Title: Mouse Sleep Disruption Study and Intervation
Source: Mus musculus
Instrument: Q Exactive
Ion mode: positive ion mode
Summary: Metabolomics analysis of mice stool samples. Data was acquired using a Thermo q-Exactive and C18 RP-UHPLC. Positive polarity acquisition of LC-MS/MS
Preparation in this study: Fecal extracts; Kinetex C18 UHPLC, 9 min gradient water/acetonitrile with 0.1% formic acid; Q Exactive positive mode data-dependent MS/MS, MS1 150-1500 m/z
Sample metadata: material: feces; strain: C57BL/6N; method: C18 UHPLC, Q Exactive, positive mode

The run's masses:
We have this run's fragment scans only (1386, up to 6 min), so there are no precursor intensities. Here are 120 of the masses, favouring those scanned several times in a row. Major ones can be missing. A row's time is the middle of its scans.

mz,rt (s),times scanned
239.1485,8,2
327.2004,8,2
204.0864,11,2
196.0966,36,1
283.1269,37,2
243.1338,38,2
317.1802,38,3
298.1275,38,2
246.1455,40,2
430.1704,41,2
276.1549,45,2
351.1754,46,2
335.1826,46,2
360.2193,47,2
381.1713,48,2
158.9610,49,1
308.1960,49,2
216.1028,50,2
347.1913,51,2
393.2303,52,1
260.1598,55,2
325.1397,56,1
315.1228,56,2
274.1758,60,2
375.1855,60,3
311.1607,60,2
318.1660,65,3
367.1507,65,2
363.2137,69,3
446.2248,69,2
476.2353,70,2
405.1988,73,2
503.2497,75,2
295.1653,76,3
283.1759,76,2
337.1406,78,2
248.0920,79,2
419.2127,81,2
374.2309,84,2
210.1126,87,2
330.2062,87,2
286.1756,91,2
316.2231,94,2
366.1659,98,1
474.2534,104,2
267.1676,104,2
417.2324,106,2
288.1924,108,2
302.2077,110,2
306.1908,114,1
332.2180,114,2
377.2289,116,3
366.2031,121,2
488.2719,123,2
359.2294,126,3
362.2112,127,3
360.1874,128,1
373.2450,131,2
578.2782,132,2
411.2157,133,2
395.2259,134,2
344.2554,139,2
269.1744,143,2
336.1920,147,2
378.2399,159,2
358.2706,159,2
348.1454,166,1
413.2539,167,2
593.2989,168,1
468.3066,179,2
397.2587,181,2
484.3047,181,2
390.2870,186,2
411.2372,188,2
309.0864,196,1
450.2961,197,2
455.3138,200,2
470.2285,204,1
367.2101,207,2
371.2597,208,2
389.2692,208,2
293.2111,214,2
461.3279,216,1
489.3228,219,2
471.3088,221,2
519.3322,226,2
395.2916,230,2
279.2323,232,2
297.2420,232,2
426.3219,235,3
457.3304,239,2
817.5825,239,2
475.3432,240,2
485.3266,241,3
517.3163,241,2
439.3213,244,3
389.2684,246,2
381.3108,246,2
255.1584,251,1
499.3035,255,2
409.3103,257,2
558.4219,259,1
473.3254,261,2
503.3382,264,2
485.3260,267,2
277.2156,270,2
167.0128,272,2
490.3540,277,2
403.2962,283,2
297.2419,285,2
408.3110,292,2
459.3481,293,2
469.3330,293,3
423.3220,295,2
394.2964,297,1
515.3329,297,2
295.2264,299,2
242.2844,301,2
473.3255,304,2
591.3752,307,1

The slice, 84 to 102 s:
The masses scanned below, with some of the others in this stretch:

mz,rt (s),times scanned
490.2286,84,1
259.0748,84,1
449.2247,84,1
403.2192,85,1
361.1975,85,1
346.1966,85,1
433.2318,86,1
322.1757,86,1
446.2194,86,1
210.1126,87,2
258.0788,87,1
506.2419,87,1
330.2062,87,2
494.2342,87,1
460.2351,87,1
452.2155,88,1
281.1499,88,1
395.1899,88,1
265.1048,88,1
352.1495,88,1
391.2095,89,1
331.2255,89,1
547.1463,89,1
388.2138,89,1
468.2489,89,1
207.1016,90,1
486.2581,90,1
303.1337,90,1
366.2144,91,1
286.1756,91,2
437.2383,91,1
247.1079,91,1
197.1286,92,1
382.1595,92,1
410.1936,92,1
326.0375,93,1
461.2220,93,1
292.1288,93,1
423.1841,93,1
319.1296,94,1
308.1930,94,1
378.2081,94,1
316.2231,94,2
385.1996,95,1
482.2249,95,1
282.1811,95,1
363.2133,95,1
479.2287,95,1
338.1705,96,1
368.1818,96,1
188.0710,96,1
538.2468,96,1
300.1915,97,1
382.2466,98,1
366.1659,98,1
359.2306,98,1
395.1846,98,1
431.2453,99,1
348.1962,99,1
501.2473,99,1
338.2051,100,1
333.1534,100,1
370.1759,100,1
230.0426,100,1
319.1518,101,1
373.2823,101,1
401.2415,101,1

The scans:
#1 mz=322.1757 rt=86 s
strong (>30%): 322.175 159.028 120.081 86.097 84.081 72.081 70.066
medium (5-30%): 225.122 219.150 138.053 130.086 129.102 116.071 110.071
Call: Best ion formula, uncertain: C16H24N3O4+.
Peaks: 70.066 = C4H8N+ | 72.081 = C4H10N+ | 84.081 = C5H10N+ | 86.097 = C5H12N+ | 110.071 = C5H8N3+ | 116.071 = C5H10NO2+ | 159.028 = C4H5N3O4+• | 219.150 = C13H19N2O+ | 322.175 = C16H24N3O4+ precursor
Possible structures for C16H23N3O4 [M+H]+ (probability): Phe-Val-Gly, CC(C)C(NC(=O)C(N)Cc1ccccc1)C(=O)NCC(=O)O (0.15) | something else (0.85)

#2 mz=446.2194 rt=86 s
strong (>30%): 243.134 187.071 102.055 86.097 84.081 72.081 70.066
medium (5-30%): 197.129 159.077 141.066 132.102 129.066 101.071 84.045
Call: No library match. Formula: undetermined. Low-mass fragments fit 141.066 C6H9N2O2+, 102.055 C4H8NO2+, 101.071 C4H9N2O+, 86.097 C5H12N+, 84.081 C5H10N+, 84.045 C4H6NO+, 72.081 C4H10N+, 70.066 C4H8N+. Often a marker: 86.097 (leucine or isoleucine immonium), 84.081 (lysine or pipecolate immonium), 84.045 (glutamate or glutamine fragment); isomers are possible.

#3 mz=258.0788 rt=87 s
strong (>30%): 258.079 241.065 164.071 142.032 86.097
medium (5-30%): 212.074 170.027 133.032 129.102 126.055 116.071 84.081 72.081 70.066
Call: Likely formula C11H15NO4S ([M+H]+, ion C11H16NO4S+). Likely class: Carboxylic acids and derivatives.
Peaks: 70.066 = C4H8N+ | 72.081 = C4H10N+ | 84.081 = C5H10N+ | 86.097 = C5H12N+ | 116.071 = C5H10NO2+ | 126.055 = C6H8NO2+ | 133.032 = C5H9O2S+ | 142.032 = C6H8NOS+ | 164.071 = C9H10NO2+ (loss of C2H6O2S) | 170.027 = C7H8NO2S+ (loss of C4H8O2) | 212.074 = C10H14NO2S+ (loss of CH2O2) | 258.079 = C11H16NO4S+ precursor

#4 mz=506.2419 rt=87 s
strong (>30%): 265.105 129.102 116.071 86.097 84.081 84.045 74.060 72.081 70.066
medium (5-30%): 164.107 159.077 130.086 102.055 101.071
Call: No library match. Formula: undetermined. Low-mass fragments fit 116.071 C5H10NO2+, 102.055 C4H8NO2+, 101.071 C4H9N2O+, 86.097 C5H12N+, 84.081 C5H10N+, 84.045 C4H6NO+, 74.060 C3H8NO+, 72.081 C4H10N+, 70.066 C4H8N+. Often a marker: 86.097 (leucine or isoleucine immonium), 84.081 (lysine or pipecolate immonium), 84.045 (glutamate or glutamine fragment); isomers are possible.

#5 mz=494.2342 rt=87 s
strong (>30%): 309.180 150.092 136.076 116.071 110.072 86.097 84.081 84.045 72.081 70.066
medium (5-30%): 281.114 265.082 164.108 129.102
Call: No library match. Formula: undetermined. Low-mass fragments fit 164.108 C10H14NO+, 116.071 C5H10NO2+, 86.097 C5H12N+, 84.081 C5H10N+, 84.045 C4H6NO+, 72.081 C4H10N+, 70.066 C4H8N+. Often a marker: 86.097 (leucine or isoleucine immonium), 84.081 (lysine or pipecolate immonium), 84.045 (glutamate or glutamine fragment); isomers are possible.

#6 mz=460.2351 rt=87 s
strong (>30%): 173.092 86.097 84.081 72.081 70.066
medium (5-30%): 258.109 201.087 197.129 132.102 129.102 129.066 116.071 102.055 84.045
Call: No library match. Formula: undetermined. Low-mass fragments fit 129.066 C5H9N2O2+, 116.071 C5H10NO2+, 102.055 C4H8NO2+, 86.097 C5H12N+, 84.081 C5H10N+, 84.045 C4H6NO+, 72.081 C4H10N+, 70.066 C4H8N+. Often a marker: 86.097 (leucine or isoleucine immonium), 84.081 (lysine or pipecolate immonium), 84.045 (glutamate or glutamine fragment); isomers are possible.

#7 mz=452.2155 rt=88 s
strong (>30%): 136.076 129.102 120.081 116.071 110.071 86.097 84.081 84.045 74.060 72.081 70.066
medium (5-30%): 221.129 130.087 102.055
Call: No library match. Formula: undetermined. Low-mass fragments fit 116.071 C5H10NO2+, 110.071 C5H8N3+, 102.055 C4H8NO2+, 86.097 C5H12N+, 84.081 C5H10N+, 84.045 C4H6NO+, 74.060 C3H8NO+, 72.081 C4H10N+, 70.066 C4H8N+. Often a marker: 110.071 (histidine immonium), 86.097 (leucine or isoleucine immonium), 84.081 (lysine or pipecolate immonium); isomers are possible.

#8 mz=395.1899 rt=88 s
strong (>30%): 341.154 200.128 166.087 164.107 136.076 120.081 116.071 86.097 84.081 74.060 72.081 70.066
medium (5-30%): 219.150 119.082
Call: [M+H]+ of C18H26N4O6; a weak lead is Gln-Thr-Phe, CC(O)C(NC(=O)C(N)CCC(N)=O)C(=O)NC(Cc1ccccc1)C(=O)O or something close to it. This scan alone may not settle the call.
Peaks: 70.066 = C4H8N+ | 72.081 = C4H10N+ | 74.060 = C3H8NO+ | 84.081 = C5H10N+ | 86.097 = C5H12N+ | 116.071 = C5H10NO2+ | 119.082 = C4H11N2O2+ | 136.076 = C8H10NO+ | 164.107 = C10H14NO+ | 166.087 = C9H12NO2+ | 200.128 = C10H18NO3+ | 219.150 = C13H19N2O+

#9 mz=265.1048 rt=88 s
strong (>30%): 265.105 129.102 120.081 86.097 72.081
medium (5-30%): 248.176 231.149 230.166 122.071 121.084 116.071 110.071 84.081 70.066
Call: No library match. Formula: undetermined. Low-mass fragments fit 116.071 C5H10NO2+, 86.097 C5H12N+, 84.081 C5H10N+, 72.081 C4H10N+, 70.066 C4H8N+. Often a marker: 86.097 (leucine or isoleucine immonium), 84.081 (lysine or pipecolate immonium), 70.066 (proline immonium); isomers are possible.

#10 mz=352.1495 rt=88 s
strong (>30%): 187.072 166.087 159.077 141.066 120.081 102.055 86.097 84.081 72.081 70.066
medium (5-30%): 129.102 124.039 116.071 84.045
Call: [M+H]+ of C16H21N3O6; a weak lead is Gly-Glu-Phe, NCC(=O)NC(CCC(=O)O)C(=O)NC(Cc1ccccc1)C(=O)O or something close to it.
Peaks: 70.066 = C4H8N+ | 72.081 = C4H10N+ | 84.045 = C4H6NO+ | 84.081 = C5H10N+ | 86.097 = C5H12N+ | 102.055 = C4H8NO2+ | 116.071 = C5H10NO2+ | 124.039 = C6H6NO2+ | 141.066 = C6H9N2O2+ | 159.077 = C6H11N2O3+ | 166.087 = C9H12NO2+ | 187.072 = C7H11N2O4+

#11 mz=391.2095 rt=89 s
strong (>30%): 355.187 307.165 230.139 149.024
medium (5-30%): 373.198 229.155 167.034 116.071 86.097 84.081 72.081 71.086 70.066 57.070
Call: Likely formula C17H30N2O8 ([M+H]+, ion C17H31N2O8+). Likely class: Carboxylic acids and derivatives. This scan alone may not settle the call.
Peaks: 57.070 = C4H9+ | 70.066 = C4H8N+ | 71.086 = C5H11+ | 72.081 = C4H10N+ | 84.081 = C5H10N+ | 86.097 = C5H12N+ | 116.071 = C5H10NO2+ | 149.024 = C8H5O3+ | 167.034 = C8H7O4+ | 229.155 = C11H21N2O3+ | 230.139 = C11H20NO4+ | 307.165 = C16H23N2O4+ | 355.187 = C17H27N2O6+ (loss of 2 H2O) | 373.198 = C17H29N2O7+ (loss of H2O)
Possible structures for C17H30N2O8 [M+H]+ (probability): CC(C)CC(NCC(=O)C(O)C(O)C(O)CO)C(=O)N1CCCC1C(=O)O (in silico) (0.12) | something else (0.88)

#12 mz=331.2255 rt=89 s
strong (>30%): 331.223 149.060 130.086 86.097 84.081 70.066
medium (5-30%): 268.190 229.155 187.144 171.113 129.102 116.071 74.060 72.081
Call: Likely formula C16H30N2O5 ([M+H]+, ion C16H31N2O5+).
Peaks: 70.066 = C4H8N+ | 72.081 = C4H10N+ | 74.060 = C3H8NO+ | 84.081 = C5H10N+ | 86.097 = C5H12N+ | 116.071 = C5H10NO2+ | 149.060 = C9H9O2+ | 171.113 = C8H15N2O2+ | 187.144 = C9H19N2O2+ | 229.155 = C11H21N2O3+ | 268.190 = C15H26NO3+ (loss of CH5NO2) | 331.223 = C16H31N2O5+ precursor

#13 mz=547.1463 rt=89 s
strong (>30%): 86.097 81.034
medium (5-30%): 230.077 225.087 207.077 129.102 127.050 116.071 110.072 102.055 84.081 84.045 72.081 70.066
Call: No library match. Formula: undetermined. Low-mass fragments fit 127.050 C5H7N2O2+, 116.071 C5H10NO2+, 102.055 C4H8NO2+, 86.097 C5H12N+, 84.081 C5H10N+, 84.045 C4H6NO+, 72.081 C4H10N+, 70.066 C4H8N+. Often a marker: 86.097 (leucine or isoleucine immonium), 84.081 (lysine or pipecolate immonium), 70.066 (proline immonium); isomers are possible.

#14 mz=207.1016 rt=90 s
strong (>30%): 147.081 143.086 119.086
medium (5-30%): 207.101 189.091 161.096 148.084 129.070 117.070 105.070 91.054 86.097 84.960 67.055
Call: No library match. Formula: undetermined. Mass differences fit H2O to 189.091, CH2O2 to 161.096, C2H4O2 to 147.081, CH2O2 + H2O to 143.086. Low-mass fragments fit 143.086 C11H11+, 129.070 C10H9+, 119.086 C9H11+, 117.070 C9H9+, 105.070 C8H9+, 91.054 C7H7+, 86.097 C5H12N+, 67.055 C5H7+. Often a marker: 91.054 (benzyl or tropylium); isomers are possible.

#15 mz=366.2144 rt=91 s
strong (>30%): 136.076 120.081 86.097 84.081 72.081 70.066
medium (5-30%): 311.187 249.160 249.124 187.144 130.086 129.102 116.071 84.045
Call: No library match. Formula: undetermined. Low-mass fragments fit 116.071 C5H10NO2+, 86.097 C5H12N+, 84.081 C5H10N+, 84.045 C4H6NO+, 72.081 C4H10N+, 70.066 C4H8N+. Often a marker: 86.097 (leucine or isoleucine immonium), 84.081 (lysine or pipecolate immonium), 84.045 (glutamate or glutamine fragment); isomers are possible.

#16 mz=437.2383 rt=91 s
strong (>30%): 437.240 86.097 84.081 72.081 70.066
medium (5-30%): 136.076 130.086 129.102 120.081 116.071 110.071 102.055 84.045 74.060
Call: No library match. Formula: undetermined. Low-mass fragments fit 116.071 C5H10NO2+, 102.055 C4H8NO2+, 86.097 C5H12N+, 84.081 C5H10N+, 84.045 C4H6NO+, 74.060 C3H8NO+, 72.081 C4H10N+, 70.066 C4H8N+. Often a marker: 86.097 (leucine or isoleucine immonium), 84.081 (lysine or pipecolate immonium), 84.045 (glutamate or glutamine fragment); isomers are possible.

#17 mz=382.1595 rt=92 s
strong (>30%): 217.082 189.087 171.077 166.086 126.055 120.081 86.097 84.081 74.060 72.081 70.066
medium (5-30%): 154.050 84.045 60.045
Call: Likely formula C17H23N3O7 ([M+H]+, ion C17H24N3O7+). Likely class: Polypeptides.
Peaks: 60.045 = C2H6NO+ | 70.066 = C4H8N+ | 72.081 = C4H10N+ | 74.060 = C3H8NO+ | 84.045 = C4H6NO+ | 84.081 = C5H10N+ | 86.097 = C5H12N+ | 126.055 = C6H8NO2+ | 154.050 = C7H8NO3+ | 166.086 = C9H12NO2+ | 171.077 = C7H11N2O3+ | 189.087 = C7H13N2O4+ | 217.082 = C8H13N2O5+
Possible structures for C17H23N3O7 [M+H]+ (probability): Thr-Asp-Phe, CC(O)C(N)C(=O)NC(CC(=O)O)C(=O)NC(Cc1ccccc1)C(=O)O (0.13) | Asp-Thr-Phe, CC(O)C(NC(=O)C(N)CC(=O)O)C(=O)NC(Cc1ccccc1)C(=O)O (0.05) | something else (0.82)

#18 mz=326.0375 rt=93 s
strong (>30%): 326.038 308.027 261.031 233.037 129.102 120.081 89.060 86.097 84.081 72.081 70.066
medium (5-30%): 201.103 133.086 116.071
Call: Best ion formula, uncertain: C11H12N5O3S2+.

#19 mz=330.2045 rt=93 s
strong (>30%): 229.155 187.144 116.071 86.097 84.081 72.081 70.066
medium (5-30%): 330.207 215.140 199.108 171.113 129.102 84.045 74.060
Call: Likely formula C15H27N3O5 ([M+H]+, ion C15H28N3O5+). Likely class: Carboxylic acids and derivatives.
Peaks: 70.066 = C4H8N+ | 72.081 = C4H10N+ | 74.060 = C3H8NO+ | 84.045 = C4H6NO+ | 84.081 = C5H10N+ | 86.097 = C5H12N+ | 116.071 = C5H10NO2+ | 171.113 = C8H15N2O2+ | 187.144 = C9H19N2O2+ | 199.108 = C9H15N2O3+ | 215.140 = C10H19N2O3+ | 229.155 = C11H21N2O3+
Possible structures for C15H27N3O5 [M+H]+ (probability): Thr-Ile-Pro, CCC(C)C(NC(=O)C(N)C(C)O)C(=O)N1CCCC1C(=O)O (0.18) | Thr-Pro-Ile, CCC(C)C(NC(=O)C1CCCN1C(=O)C(N)C(C)O)C(=O)O (0.04) | something else (0.78)

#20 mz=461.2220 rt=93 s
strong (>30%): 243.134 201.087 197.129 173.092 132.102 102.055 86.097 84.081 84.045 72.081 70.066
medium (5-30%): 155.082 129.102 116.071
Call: Best ion formula, uncertain: C19H33N4O9+. This scan alone may not settle the call.
Peaks: 70.066 = C4H8N+ | 72.081 = C4H10N+ | 84.045 = C4H6NO+ | 84.081 = C5H10N+ | 86.097 = C5H12N+ | 102.055 = C4H8NO2+ | 116.071 = C5H10NO2+ | 132.102 = C6H14NO2+ | 155.082 = C7H11N2O2+ | 173.092 = C7H13N2O3+ | 197.129 = C10H17N2O2+ | 201.087 = C8H13N2O4+ | 243.134 = C11H19N2O4+

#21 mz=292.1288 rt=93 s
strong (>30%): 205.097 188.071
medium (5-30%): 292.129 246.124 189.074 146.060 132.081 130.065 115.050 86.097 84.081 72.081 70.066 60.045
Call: [M+H]+ of C14H17N3O4; probably NC(CO)C(=O)NC(Cc1c[nH]c2ccccc12)C(=O)O or a near isomer.
Peaks: 60.045 = C2H6NO+ | 70.066 = C4H8N+ | 72.081 = C4H10N+ | 84.081 = C5H10N+ | 86.097 = C5H12N+ | 115.050 = C4H7N2O2+ | 130.065 = C9H8N+ | 132.081 = C9H10N+ | 146.060 = C9H8NO+ | 188.071 = C11H10NO2+ | 205.097 = C11H13N2O2+ (loss of C3H5NO2) | 246.124 = C13H16N3O2+ (loss of CH2O2) | 292.129 = C14H18N3O4+ precursor

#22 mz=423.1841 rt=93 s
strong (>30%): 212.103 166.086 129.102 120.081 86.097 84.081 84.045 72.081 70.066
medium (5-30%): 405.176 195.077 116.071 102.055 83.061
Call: Likely formula C19H26N4O7 ([M+H]+, ion C19H27N4O7+).
Peaks: 70.066 = C4H8N+ | 72.081 = C4H10N+ | 83.061 = C4H7N2+ | 84.045 = C4H6NO+ | 84.081 = C5H10N+ | 86.097 = C5H12N+ | 102.055 = C4H8NO2+ | 116.071 = C5H10NO2+ | 166.086 = C9H12NO2+ | 195.077 = C9H11N2O3+ | 212.103 = C9H14N3O3+ | 405.176 = C19H25N4O6+ (loss of H2O)
Possible structures for C19H26N4O7 [M+H]+ (probability): Gln-Glu-Phe, NC(=O)CCC(N)C(=O)NC(CCC(=O)O)C(=O)NC(Cc1ccccc1)C(=O)O (0.27) | Glu-Gln-Phe, NC(=O)CCC(NC(=O)C(N)CCC(=O)O)C(=O)NC(Cc1ccccc1)C(=O)O (0.10) | something else (0.63)

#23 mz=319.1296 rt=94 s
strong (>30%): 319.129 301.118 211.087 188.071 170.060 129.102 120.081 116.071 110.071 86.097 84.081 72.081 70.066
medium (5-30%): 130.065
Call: Best ion formula, uncertain: C16H19N2O5+. This scan alone may not settle the call.
Peaks: 70.066 = C4H8N+ | 72.081 = C4H10N+ | 84.081 = C5H10N+ | 86.097 = C5H12N+ | 116.071 = C5H10NO2+ | 130.065 = C9H8N+ | 170.060 = C11H8NO+ | 188.071 = C11H10NO2+ | 211.087 = C13H11N2O+ | 301.118 = C16H17N2O4+ (loss of H2O) | 319.129 = C16H19N2O5+ precursor
Possible structures for C16H18N2O5 [M+H]+ (probability): 1-(9H-pyrido[3,4-b]indol-1-yl)pentane-1,2,3,4,5-pentol, OCC(O)C(O)C(O)C(O)c1nccc2c1[nH]c1ccccc12 (in silico) (0.07) | OCc1cc2c([nH]c3ccccc32)c(C(O)C(O)C(O)CO)n1 (0.04) | 1-(1H-perimidin-2-yl)pentane-1,2,3,4,5-pentol, OCC(O)C(O)C(O)C(O)C1=Nc2cccc3cccc(c23)N1 (0.03) | something else (0.86)

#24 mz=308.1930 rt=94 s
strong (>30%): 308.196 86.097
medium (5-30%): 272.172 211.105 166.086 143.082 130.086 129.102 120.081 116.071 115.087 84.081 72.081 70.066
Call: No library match. Tentative formulas, best first: C11H26N5O5+, score 0.43. Mass differences fit 2 H2O to 272.172. Low-mass fragments fit 143.082 C6H11N2O2+, 116.071 C5H10NO2+, 115.087 C5H11N2O+, 86.097 C5H12N+, 84.081 C5H10N+, 72.081 C4H10N+, 70.066 C4H8N+. Often a marker: 86.097 (leucine or isoleucine immonium), 84.081 (lysine or pipecolate immonium), 70.066 (proline immonium); isomers are possible.

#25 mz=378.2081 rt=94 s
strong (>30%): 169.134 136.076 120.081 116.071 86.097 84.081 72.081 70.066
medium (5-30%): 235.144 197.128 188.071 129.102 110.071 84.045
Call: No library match. Formula: undetermined. Low-mass fragments fit 116.071 C5H10NO2+, 86.097 C5H12N+, 84.081 C5H10N+, 84.045 C4H6NO+, 72.081 C4H10N+, 70.066 C4H8N+. Often a marker: 86.097 (leucine or isoleucine immonium), 84.081 (lysine or pipecolate immonium), 84.045 (glutamate or glutamine fragment); isomers are possible.

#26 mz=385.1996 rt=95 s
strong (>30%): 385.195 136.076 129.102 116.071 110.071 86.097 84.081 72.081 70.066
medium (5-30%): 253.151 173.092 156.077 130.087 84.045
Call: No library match. Formula: undetermined. Low-mass fragments fit 116.071 C5H10NO2+, 86.097 C5H12N+, 84.081 C5H10N+, 84.045 C4H6NO+, 72.081 C4H10N+, 70.066 C4H8N+. Often a marker: 86.097 (leucine or isoleucine immonium), 84.081 (lysine or pipecolate immonium), 84.045 (glutamate or glutamine fragment); isomers are possible.

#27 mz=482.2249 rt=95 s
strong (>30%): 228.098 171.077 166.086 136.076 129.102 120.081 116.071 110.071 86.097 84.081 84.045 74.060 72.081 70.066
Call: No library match. Formula: undetermined. Low-mass fragments fit 116.071 C5H10NO2+, 86.097 C5H12N+, 84.081 C5H10N+, 84.045 C4H6NO+, 74.060 C3H8NO+, 72.081 C4H10N+, 70.066 C4H8N+. Often a marker: 86.097 (leucine or isoleucine immonium), 84.081 (lysine or pipecolate immonium), 84.045 (glutamate or glutamine fragment); isomers are possible.

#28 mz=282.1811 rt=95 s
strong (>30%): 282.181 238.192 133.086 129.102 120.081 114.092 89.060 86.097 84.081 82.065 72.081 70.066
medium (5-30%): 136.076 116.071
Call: Best ion formula, uncertain: C14H24N3O3+. This scan alone may not settle the call.
Peaks: 70.066 = C4H8N+ | 72.081 = C4H10N+ | 82.065 = C5H8N+ | 84.081 = C5H10N+ | 86.097 = C5H12N+ | 114.092 = C6H12NO+ | 116.071 = C5H10NO2+ | 136.076 = C8H10NO+ | 238.192 = C13H24N3O+ (loss of CO2) | 282.181 = C14H24N3O3+ precursor

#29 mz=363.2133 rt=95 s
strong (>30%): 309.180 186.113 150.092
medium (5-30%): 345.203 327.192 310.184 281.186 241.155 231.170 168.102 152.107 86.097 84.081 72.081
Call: Likely formula C16H30N2O7 ([M+H]+, ion C16H31N2O7+).
Peaks: 72.081 = C4H10N+ | 84.081 = C5H10N+ | 86.097 = C5H12N+ | 150.092 = C9H12NO+ | 152.107 = C9H14NO+ | 168.102 = C9H14NO2+ | 186.113 = C9H16NO3+ | 231.170 = C11H23N2O3+ | 241.155 = C12H21N2O3+ | 281.186 = C15H25N2O3+ | 309.180 = C16H25N2O4+ (loss of 3 H2O) | 327.192 = C16H27N2O5+ (loss of 2 H2O) | 345.203 = C16H29N2O6+ (loss of H2O)

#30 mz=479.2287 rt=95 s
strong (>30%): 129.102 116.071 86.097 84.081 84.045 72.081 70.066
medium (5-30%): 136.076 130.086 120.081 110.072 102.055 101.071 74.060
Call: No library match. Formula: undetermined. Low-mass fragments fit 136.076 C8H10NO+, 116.071 C5H10NO2+, 102.055 C4H8NO2+, 101.071 C4H9N2O+, 86.097 C5H12N+, 84.081 C5H10N+, 84.045 C4H6NO+, 74.060 C3H8NO+, 72.081 C4H10N+, 70.066 C4H8N+. Often a marker: 136.076 (tyrosine immonium), 86.097 (leucine or isoleucine immonium), 84.081 (lysine or pipecolate immonium); isomers are possible.

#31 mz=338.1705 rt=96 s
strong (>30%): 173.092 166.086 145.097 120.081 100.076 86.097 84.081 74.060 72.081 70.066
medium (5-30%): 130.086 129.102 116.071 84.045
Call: [M+H]+ of C16H23N3O5; a weak lead is Thr-Ala-Phe, CC(NC(=O)C(N)C(C)O)C(=O)NC(Cc1ccccc1)C(=O)O or something close to it.
Peaks: 70.066 = C4H8N+ | 72.081 = C4H10N+ | 74.060 = C3H8NO+ | 84.045 = C4H6NO+ | 84.081 = C5H10N+ | 86.097 = C5H12N+ | 100.076 = C5H10NO+ | 116.071 = C5H10NO2+ | 145.097 = C6H13N2O2+ | 166.086 = C9H12NO2+ | 173.092 = C7H13N2O3+
Possible structures for C16H23N3O5 [M+H]+ (probability): Thr-Ala-Phe, CC(NC(=O)C(N)C(C)O)C(=O)NC(Cc1ccccc1)C(=O)O (0.27) | Ala-Thr-Phe, CC(N)C(=O)NC(C(=O)NC(Cc1ccccc1)C(=O)O)C(C)O (0.05) | something else (0.68)

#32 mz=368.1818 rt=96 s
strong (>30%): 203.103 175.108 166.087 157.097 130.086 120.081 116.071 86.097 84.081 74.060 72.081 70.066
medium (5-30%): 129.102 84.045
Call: [M+H]+ of C17H25N3O6; a weak lead is Thr-Thr-Phe, CC(O)C(N)C(=O)NC(C(=O)NC(Cc1ccccc1)C(=O)O)C(C)O or something close to it. Likely class: Polypeptides.
Peaks: 70.066 = C4H8N+ | 72.081 = C4H10N+ | 74.060 = C3H8NO+ | 84.045 = C4H6NO+ | 84.081 = C5H10N+ | 86.097 = C5H12N+ | 116.071 = C5H10NO2+ | 157.097 = C7H13N2O2+ | 166.087 = C9H12NO2+ | 175.108 = C7H15N2O3+ | 203.103 = C8H15N2O4+

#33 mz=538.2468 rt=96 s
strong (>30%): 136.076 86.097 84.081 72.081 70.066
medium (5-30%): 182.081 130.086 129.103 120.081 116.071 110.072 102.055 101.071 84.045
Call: Best ion formula, uncertain: C24H36N5O9+. This scan alone may not settle the call.
Peaks: 70.066 = C4H8N+ | 72.081 = C4H10N+ | 84.045 = C4H6NO+ | 84.081 = C5H10N+ | 86.097 = C5H12N+ | 101.071 = C4H9N2O+ | 102.055 = C4H8NO2+ | 110.072 = C5H8N3+ | 116.071 = C5H10NO2+ | 136.076 = C8H10NO+ | 182.081 = C9H12NO3+
Possible structures for C24H35N5O9 [M+H]+ (probability): CC(C)C(NC(=O)C(CCC(=O)O)NC(=O)C(Cc1ccc(O)cc1)NC(=O)C(N)CCC(N)=O)C(=O)O (in silico) (0.11) | something else (0.89)

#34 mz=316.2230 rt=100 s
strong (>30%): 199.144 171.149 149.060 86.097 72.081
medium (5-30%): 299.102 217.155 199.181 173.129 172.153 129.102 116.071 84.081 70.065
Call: [M+H]+ of C15H29N3O4; a weak lead is CC(C)C(N)C(=O)NC(C(=O)NC(C(=O)O)C(C)C)C(C)C or something close to it. Likely class: Polypeptides.
Peaks: 70.065 = C4H8N+ | 72.081 = C4H10N+ | 84.081 = C5H10N+ | 86.097 = C5H12N+ | 116.071 = C5H10NO2+ | 149.060 = C9H9O2+ | 171.149 = C9H19N2O+ | 173.129 = C8H17N2O2+ | 199.144 = C10H19N2O2+ | 199.181 = C11H23N2O+ | 217.155 = C10H21N2O3+ (loss of C5H9NO)

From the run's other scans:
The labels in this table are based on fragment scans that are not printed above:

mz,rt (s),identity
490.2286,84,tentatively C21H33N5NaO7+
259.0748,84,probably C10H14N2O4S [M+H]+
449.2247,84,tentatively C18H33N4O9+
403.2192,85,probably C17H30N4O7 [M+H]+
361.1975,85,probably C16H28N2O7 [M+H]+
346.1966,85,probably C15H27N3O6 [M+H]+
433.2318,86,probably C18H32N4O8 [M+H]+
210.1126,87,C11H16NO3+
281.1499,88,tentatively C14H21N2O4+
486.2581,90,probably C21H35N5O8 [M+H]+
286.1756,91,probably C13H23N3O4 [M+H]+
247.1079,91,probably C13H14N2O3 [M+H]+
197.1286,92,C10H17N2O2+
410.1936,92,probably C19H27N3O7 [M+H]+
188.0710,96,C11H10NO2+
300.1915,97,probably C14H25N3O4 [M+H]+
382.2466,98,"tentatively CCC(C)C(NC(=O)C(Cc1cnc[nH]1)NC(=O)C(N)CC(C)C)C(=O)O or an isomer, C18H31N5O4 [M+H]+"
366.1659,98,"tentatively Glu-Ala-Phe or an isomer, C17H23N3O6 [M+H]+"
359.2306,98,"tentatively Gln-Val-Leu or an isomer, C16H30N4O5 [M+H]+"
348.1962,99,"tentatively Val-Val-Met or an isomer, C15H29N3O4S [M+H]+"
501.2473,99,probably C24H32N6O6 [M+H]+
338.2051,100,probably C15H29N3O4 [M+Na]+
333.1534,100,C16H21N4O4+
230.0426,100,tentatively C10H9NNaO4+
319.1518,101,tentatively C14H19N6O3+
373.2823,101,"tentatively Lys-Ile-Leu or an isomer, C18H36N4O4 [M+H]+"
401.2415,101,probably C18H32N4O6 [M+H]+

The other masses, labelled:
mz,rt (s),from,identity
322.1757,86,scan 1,tentatively C16H24N3O4+
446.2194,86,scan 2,not assigned
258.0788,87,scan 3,probably C11H15NO4S [M+H]+
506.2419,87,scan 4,not assigned
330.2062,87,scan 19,probably C15H27N3O5 [M+H]+
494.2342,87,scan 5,not assigned
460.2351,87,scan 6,not assigned
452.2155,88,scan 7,not assigned
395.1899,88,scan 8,"tentatively Gln-Thr-Phe or an isomer, C18H26N4O6 [M+H]+"
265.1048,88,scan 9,not assigned
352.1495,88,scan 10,"tentatively Gly-Glu-Phe or an isomer, C16H21N3O6 [M+H]+"
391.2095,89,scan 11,probably C17H30N2O8 [M+H]+
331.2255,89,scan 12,probably C16H30N2O5 [M+H]+
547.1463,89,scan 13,not assigned
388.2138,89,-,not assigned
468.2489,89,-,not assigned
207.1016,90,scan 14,not assigned
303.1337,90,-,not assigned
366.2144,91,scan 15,not assigned
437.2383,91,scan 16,not assigned
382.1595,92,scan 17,probably C17H23N3O7 [M+H]+
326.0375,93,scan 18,tentatively C11H12N5O3S2+
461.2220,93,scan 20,tentatively C19H33N4O9+
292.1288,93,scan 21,"likely NC(CO)C(=O)NC(Cc1c[nH]c2ccccc12)C(=O)O or an isomer, C14H17N3O4 [M+H]+"
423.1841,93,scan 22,probably C19H26N4O7 [M+H]+
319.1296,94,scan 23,tentatively C16H19N2O5+
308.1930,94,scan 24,not assigned
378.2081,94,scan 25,not assigned
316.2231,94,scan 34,"tentatively CC(C)C(N)C(=O)NC(C(=O)NC(C(=O)O)C(C)C)C(C)C or an isomer, C15H29N3O4 [M+H]+"
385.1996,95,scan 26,not assigned
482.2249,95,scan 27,not assigned
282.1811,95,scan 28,tentatively C14H24N3O3+
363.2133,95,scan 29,probably C16H30N2O7 [M+H]+
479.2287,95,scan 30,not assigned
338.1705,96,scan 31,"tentatively Thr-Ala-Phe or an isomer, C16H23N3O5 [M+H]+"
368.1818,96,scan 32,"tentatively Thr-Thr-Phe or an isomer, C17H25N3O6 [M+H]+"
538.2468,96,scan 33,tentatively C24H36N5O9+
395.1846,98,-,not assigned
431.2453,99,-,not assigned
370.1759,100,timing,probably [M+Na]+ of the molecule that gives 348.1962 (tentatively Val-Val-Met or an isomer)

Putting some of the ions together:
- At 99 s, 2 masses probably come from one molecule, tentatively Val-Val-Met or an isomer (C15H29N3O4S): 348.1962 [M+H]+ and 370.1759 [M+Na]+.